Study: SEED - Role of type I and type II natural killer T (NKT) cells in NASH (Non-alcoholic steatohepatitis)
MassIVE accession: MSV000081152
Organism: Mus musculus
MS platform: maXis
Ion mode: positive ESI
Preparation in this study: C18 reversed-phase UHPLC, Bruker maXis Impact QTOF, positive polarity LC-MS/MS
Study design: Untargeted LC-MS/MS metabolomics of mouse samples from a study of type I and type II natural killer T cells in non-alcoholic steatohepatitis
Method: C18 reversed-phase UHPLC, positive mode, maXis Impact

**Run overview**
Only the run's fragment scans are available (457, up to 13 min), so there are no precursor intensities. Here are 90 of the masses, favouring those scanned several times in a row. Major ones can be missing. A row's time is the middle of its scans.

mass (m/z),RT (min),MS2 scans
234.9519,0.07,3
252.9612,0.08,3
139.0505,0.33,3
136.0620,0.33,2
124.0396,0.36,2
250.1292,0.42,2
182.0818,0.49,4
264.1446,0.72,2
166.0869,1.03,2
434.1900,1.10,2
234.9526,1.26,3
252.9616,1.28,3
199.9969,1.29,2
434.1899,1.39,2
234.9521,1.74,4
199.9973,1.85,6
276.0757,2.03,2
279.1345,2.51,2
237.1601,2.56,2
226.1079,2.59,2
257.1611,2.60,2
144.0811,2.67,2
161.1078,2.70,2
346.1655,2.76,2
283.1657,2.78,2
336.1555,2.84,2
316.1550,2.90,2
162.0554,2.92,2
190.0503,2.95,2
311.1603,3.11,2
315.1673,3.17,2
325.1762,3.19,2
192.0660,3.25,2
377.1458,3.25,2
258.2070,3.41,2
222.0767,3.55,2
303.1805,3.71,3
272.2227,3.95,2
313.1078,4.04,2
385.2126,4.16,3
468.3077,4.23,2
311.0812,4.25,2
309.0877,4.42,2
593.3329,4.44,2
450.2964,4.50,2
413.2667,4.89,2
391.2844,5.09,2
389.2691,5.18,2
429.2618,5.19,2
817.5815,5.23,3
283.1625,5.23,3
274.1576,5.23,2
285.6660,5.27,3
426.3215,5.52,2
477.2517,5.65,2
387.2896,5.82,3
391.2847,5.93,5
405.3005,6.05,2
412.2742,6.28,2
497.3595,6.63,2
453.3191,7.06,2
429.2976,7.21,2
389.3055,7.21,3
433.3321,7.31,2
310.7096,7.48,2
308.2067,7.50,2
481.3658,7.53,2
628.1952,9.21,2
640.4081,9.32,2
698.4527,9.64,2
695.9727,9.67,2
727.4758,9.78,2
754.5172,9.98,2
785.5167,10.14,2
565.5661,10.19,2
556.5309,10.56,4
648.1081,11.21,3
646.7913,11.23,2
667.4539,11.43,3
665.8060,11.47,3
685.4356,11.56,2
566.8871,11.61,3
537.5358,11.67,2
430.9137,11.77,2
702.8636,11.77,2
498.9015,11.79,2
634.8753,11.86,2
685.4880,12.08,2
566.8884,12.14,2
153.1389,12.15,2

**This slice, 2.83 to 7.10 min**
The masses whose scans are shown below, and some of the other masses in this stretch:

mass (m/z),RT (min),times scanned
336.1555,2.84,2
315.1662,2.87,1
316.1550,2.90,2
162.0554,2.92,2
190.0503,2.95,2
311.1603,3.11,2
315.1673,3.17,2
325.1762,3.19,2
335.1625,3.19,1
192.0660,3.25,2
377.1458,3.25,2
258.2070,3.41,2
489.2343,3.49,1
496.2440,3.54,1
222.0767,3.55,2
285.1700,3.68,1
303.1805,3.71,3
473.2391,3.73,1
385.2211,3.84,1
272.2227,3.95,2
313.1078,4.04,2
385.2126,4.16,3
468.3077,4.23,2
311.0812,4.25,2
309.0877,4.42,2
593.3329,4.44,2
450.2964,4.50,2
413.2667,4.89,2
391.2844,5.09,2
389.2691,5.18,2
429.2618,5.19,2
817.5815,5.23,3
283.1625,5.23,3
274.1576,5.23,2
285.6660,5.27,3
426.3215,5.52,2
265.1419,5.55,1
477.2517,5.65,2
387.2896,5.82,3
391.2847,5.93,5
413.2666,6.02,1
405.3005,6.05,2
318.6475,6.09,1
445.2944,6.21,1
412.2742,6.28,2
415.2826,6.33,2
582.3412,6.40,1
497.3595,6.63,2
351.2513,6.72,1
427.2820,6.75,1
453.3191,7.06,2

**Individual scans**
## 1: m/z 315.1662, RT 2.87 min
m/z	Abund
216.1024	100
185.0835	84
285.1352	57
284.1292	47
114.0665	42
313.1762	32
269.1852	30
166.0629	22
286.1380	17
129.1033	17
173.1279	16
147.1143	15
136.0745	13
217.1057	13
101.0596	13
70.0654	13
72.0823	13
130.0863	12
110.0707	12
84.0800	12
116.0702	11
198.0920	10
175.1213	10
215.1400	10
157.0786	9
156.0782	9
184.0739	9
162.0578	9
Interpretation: Fragments with one fitting formula: 129.1033 C6H13N2O+, 116.0702 C5H10NO2+, 110.0707 C5H8N3+, 84.0800 C5H10N+, 70.0654 C4H8N+.

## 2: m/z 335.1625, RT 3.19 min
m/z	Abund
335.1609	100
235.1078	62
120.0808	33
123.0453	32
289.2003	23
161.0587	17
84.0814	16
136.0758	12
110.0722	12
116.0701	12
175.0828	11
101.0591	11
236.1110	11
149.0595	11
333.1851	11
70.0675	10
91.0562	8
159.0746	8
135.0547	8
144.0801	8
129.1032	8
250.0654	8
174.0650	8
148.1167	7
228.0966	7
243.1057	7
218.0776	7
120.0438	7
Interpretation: Fragments with one fitting formula: 144.0801 C10H10N+, 129.1032 C6H13N2O+, 120.0808 C8H10N+, 116.0701 C5H10NO2+, 84.0814 C5H10N+. Commonly read as 120.0808 (phenylalanine immonium), 84.0814 (lysine or pipecolate immonium), though other structures fit.

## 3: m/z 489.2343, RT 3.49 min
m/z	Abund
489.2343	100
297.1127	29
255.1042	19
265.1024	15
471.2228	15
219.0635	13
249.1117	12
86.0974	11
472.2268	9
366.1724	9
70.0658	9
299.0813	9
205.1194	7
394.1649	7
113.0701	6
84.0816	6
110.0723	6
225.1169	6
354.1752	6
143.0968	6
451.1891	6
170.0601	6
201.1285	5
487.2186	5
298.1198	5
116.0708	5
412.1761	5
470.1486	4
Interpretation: Losses from the precursor: H2O to 471.2228. Fragments with one fitting formula: 116.0708 C5H10NO2+, 86.0974 C5H12N+, 84.0816 C5H10N+, 70.0658 C4H8N+. Commonly read as 86.0974 (leucine or isoleucine immonium), 84.0816 (lysine or pipecolate immonium), 70.0658 (proline immonium), though other structures fit.

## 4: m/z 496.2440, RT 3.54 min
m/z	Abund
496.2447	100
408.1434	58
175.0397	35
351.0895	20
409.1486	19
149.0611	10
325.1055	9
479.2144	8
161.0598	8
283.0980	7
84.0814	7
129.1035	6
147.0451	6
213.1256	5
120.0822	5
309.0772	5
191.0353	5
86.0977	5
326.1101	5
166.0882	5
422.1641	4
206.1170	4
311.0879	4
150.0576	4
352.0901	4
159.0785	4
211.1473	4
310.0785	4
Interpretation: Likely formula C27H33N3O6 ([M+H]+, ion C27H34N3O6+).
Annotated peaks:
  m/z 84.0814 C5H10N+
  m/z 147.0451 C9H7O2+
  m/z 161.0598 C10H9O2+
  m/z 175.0397 C10H7O3+
  m/z 206.1170 C12H16NO2+
  m/z 211.1473 C16H19+
  m/z 283.0980 C17H15O4+
  m/z 309.0772 C18H13O5+ (C9H21N3O lost)
  m/z 325.1055 C17H15N3O4+•
  m/z 408.1434 C23H22NO6+ (C4H12N2 lost)
  m/z 496.2447 C27H34N3O6+ (precursor)
Chance of each structure for C27H33N3O6 [M+H]+:
  COc1ccc2cc1Oc1cc(cc(OC)c1O)C=CC(=O)NCCCCNCCCNC(=O)C=C2, p=7%
  COc1cc2cc(OC)c1C=CC(=O)NCCCCNCCCNC(=O)C=Cc1ccc(O)c(c1)O2, p=4%
  COc1cc2ccc1Oc1cc(cc(OC)c1O)C=CC(=O)NCCCCNCCCNC(=O)C=C2 (in silico), p=4%
  other, p=85%

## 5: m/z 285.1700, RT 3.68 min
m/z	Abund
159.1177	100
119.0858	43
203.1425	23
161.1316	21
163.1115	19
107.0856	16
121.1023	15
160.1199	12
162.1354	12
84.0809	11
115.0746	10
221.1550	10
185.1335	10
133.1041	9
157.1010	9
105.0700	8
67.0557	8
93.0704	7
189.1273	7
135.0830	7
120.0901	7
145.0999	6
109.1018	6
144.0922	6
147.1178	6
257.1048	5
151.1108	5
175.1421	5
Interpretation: Fragments with one fitting formula: 147.1178 C11H15+, 119.0858 C9H11+, 109.1018 C8H13+, 107.0856 C8H11+, 105.0700 C8H9+, 93.0704 C7H9+, 84.0809 C5H10N+.

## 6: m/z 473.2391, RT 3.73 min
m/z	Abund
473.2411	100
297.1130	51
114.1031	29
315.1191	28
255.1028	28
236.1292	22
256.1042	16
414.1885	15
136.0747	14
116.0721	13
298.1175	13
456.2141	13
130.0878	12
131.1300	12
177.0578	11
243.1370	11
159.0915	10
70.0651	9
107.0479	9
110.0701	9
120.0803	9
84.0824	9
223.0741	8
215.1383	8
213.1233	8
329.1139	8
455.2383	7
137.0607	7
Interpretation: Losses from the precursor: NH3 to 456.2141. Fragments with one fitting formula: 159.0915 C10H11N2+, 137.0607 C8H9O2+, 131.1300 C5H15N4+, 120.0803 C8H10N+, 70.0651 C4H8N+. Commonly read as 159.0915 (tryptophan immonium), 120.0803 (phenylalanine immonium), 70.0651 (proline immonium), though other structures fit.

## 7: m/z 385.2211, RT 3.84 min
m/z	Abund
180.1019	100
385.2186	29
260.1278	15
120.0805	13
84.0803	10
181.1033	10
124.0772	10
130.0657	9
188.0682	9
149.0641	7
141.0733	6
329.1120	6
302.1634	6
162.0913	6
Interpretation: Fragments with one fitting formula: 130.0657 C9H8N+, 120.0805 C8H10N+, 84.0803 C5H10N+.

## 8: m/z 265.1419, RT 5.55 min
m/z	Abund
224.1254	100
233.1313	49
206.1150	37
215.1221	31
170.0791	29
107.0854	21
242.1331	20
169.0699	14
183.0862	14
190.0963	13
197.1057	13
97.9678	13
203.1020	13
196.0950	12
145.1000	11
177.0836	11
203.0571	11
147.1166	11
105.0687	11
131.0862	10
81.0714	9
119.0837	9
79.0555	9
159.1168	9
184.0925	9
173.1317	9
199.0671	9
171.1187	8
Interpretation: Fragments with one fitting formula: 159.1168 C12H15+, 147.1166 C11H15+, 107.0854 C8H11+.

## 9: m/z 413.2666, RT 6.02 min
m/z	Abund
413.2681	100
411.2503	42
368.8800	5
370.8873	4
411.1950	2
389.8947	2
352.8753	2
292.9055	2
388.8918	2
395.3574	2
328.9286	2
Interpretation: The ion is C24H38NaO4+. This scan alone may not settle the call.

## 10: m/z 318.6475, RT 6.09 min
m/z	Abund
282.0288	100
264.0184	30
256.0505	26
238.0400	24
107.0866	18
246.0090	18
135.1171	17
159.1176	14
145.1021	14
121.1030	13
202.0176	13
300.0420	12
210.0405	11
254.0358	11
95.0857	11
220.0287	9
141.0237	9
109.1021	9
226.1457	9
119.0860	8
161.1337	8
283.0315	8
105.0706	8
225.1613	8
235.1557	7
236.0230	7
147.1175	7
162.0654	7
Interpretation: Fragments with one fitting formula: 109.1021 C8H13+, 105.0706 C8H9+, 95.0857 C7H11+.

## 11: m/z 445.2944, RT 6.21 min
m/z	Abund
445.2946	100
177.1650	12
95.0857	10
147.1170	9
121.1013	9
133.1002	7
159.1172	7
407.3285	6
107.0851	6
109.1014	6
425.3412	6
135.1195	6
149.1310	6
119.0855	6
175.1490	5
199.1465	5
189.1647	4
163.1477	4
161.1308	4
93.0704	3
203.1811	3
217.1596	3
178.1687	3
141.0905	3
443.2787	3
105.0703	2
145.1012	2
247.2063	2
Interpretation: Ion formula probably C27H41O5+.
Annotated peaks:
  m/z 93.0704 C7H9+
  m/z 95.0857 C7H11+
  m/z 105.0703 C8H9+
  m/z 107.0851 C8H11+
  m/z 109.1014 C8H13+
  m/z 119.0855 C9H11+
  m/z 121.1013 C9H13+
  m/z 141.0905 C8H13O2+
  m/z 145.1012 C11H13+
  m/z 147.1170 C11H15+
  m/z 159.1172 C12H15+
  m/z 163.1477 C12H19+
  m/z 175.1490 C13H19+
  m/z 177.1650 C13H21+
  m/z 189.1647 C14H21+
  m/z 217.1596 C15H21O+
  m/z 247.2063 C17H27O+ (C10H14O4 lost)
  m/z 445.2946 C27H41O5+ (precursor)

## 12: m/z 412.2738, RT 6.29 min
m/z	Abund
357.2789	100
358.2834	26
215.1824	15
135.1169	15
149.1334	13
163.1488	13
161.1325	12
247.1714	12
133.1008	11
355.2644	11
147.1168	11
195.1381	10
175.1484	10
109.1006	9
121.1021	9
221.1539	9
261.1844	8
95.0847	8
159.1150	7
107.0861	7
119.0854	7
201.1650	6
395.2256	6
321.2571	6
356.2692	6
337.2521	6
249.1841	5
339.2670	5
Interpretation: Fragments with one fitting formula: 163.1488 C12H19+, 161.1325 C12H17+, 149.1334 C11H17+, 147.1168 C11H15+, 135.1169 C10H15+, 133.1008 C10H13+, 121.1021 C9H13+, 119.0854 C9H11+, 109.1006 C8H13+, 107.0861 C8H11+.

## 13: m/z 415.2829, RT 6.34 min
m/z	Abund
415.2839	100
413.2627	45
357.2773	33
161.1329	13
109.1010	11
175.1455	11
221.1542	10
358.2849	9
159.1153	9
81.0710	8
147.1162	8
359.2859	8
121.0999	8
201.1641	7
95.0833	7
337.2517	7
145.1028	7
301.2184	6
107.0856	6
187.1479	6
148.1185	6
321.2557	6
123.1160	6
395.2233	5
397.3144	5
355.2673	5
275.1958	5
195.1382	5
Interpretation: The ion is C24H40NaO4+. Likely class: Steroids and steroid derivatives.
Annotated peaks:
  m/z 107.0856 C8H11+
  m/z 109.1010 C8H13+
  m/z 123.1160 C9H15+
  m/z 147.1162 C11H15+
  m/z 161.1329 C12H17+
  m/z 187.1479 C14H19+
  m/z 195.1382 C12H19O2+
  m/z 201.1641 C15H21+
  m/z 221.1542 C14H21O2+ (C10H19NaO2 lost)
  m/z 415.2839 C24H40NaO4+ (precursor)

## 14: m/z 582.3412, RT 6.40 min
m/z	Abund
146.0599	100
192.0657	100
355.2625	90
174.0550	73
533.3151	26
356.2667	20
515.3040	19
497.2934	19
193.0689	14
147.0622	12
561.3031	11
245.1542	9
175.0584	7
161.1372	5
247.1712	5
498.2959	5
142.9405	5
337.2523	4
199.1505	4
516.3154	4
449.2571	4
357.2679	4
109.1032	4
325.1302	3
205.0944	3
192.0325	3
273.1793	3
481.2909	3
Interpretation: Likely formula C34H47NO7 ([M+H]+, ion C34H48NO7+). This scan alone may not settle the call.
Annotated peaks:
  m/z 146.0599 C9H8NO+
  m/z 174.0550 C10H8NO2+
  m/z 192.0657 C10H10NO3+
  m/z 245.1542 C16H21O2+
  m/z 355.2625 C24H35O2+
  m/z 497.2934 C33H39NO3+•
  m/z 533.3151 C33H43NO5+•
Chance of each structure for C34H47NO7 [M+H]+:
  CC(CCC(=O)O)C1CCC2C3C(O)CC4CC(OC(=O)CC5C(=O)Nc6ccccc65)CCC4(C)C3CC(O)C12C (in silico), p=18%
  other, p=82%

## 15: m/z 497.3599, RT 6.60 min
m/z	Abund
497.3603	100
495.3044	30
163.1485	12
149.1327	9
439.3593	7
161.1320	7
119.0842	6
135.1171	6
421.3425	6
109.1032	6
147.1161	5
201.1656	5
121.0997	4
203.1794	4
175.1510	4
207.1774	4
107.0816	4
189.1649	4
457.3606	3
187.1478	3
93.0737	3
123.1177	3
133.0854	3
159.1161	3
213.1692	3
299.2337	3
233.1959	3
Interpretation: Ion formula probably C30H50NaO4+.
Annotated peaks:
  m/z 123.1177 C9H15+
  m/z 135.1171 C10H15+
  m/z 147.1161 C11H15+
  m/z 149.1327 C11H17+
  m/z 159.1161 C12H15+
  m/z 161.1320 C12H17+
  m/z 163.1485 C12H19+
  m/z 187.1478 C14H19+
  m/z 189.1649 C14H21+
  m/z 203.1794 C15H23+
  m/z 299.2337 C19H32NaO+ (C11H18O3 lost)
  m/z 421.3425 C28H46NaO+ (C2H4O3 lost)
  m/z 439.3593 C30H47O2+
  m/z 497.3603 C30H50NaO4+ (precursor)

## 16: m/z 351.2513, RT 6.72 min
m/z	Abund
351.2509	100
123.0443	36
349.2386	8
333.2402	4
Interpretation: Tentatively the lipid FA 18:1;O2 methyl ester (C19H36O4, [M+Na]+). This ion alone may not settle the call.
Annotated peaks:
  m/z 123.0443 C7H7O2+
  m/z 333.2402 C19H34NaO3+ (H2O lost)
  m/z 351.2509 C19H36NaO4+ (precursor)

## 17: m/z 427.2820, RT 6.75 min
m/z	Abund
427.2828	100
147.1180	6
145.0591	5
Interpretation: Ion formula probably C27H39O4+. This scan alone may not settle the call.
Annotated peaks:
  m/z 147.1180 C11H15+
  m/z 427.2828 C27H39O4+ (precursor)

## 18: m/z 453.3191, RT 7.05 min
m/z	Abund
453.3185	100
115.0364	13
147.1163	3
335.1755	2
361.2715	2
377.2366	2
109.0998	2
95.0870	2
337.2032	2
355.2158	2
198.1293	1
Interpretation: Likely formula C24H46O6 ([M+Na]+, ion C24H46NaO6+).
Annotated peaks:
  m/z 115.0364 C3H8NaO3+
  m/z 147.1163 C11H15+
  m/z 361.2715 C21H38NaO3+ (C3H8O3 lost)
  m/z 453.3185 C24H46NaO6+ (precursor)

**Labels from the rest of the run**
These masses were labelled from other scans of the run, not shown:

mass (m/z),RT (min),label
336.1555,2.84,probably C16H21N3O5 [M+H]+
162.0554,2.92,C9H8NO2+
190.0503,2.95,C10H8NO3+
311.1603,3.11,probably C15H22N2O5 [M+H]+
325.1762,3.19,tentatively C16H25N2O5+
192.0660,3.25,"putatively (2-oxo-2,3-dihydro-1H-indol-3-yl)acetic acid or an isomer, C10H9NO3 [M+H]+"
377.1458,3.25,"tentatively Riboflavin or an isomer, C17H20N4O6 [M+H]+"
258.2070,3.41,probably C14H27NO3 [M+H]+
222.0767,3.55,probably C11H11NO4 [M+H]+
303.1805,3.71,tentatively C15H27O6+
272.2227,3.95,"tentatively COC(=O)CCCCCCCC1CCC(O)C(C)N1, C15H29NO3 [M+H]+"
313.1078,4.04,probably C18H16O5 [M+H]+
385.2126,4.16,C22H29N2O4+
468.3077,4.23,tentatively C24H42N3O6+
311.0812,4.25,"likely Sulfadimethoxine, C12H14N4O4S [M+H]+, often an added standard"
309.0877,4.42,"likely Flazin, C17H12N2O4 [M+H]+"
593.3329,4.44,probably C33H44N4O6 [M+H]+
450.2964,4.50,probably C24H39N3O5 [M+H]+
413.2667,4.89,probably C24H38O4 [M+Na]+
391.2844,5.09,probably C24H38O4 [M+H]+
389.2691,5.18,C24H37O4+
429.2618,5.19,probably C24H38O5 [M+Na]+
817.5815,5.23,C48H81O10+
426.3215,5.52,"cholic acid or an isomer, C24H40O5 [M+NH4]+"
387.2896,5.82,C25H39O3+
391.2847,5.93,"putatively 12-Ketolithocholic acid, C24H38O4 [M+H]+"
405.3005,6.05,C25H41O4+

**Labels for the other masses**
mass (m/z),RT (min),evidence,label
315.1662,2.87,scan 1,unassigned
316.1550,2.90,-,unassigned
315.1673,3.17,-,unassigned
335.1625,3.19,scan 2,unassigned
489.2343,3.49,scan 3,unassigned
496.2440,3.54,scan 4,probably C27H33N3O6 [M+H]+
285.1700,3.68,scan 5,unassigned
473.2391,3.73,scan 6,unassigned
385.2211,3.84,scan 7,unassigned
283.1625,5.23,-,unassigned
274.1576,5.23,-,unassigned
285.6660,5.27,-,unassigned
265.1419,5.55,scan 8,unassigned
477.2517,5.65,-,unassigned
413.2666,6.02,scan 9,probably C24H38NaO4+
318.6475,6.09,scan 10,unassigned
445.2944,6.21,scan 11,tentatively C27H41O5+
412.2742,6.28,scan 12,unassigned
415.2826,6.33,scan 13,C24H40NaO4+
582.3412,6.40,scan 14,probably C34H47NO7 [M+H]+
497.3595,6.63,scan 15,tentatively C30H50NaO4+
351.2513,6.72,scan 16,"tentatively FA 18:1;O2 methyl ester, C19H36O4 [M+Na]+"
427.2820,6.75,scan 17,tentatively C27H39O4+
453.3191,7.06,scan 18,probably C24H46O6 [M+Na]+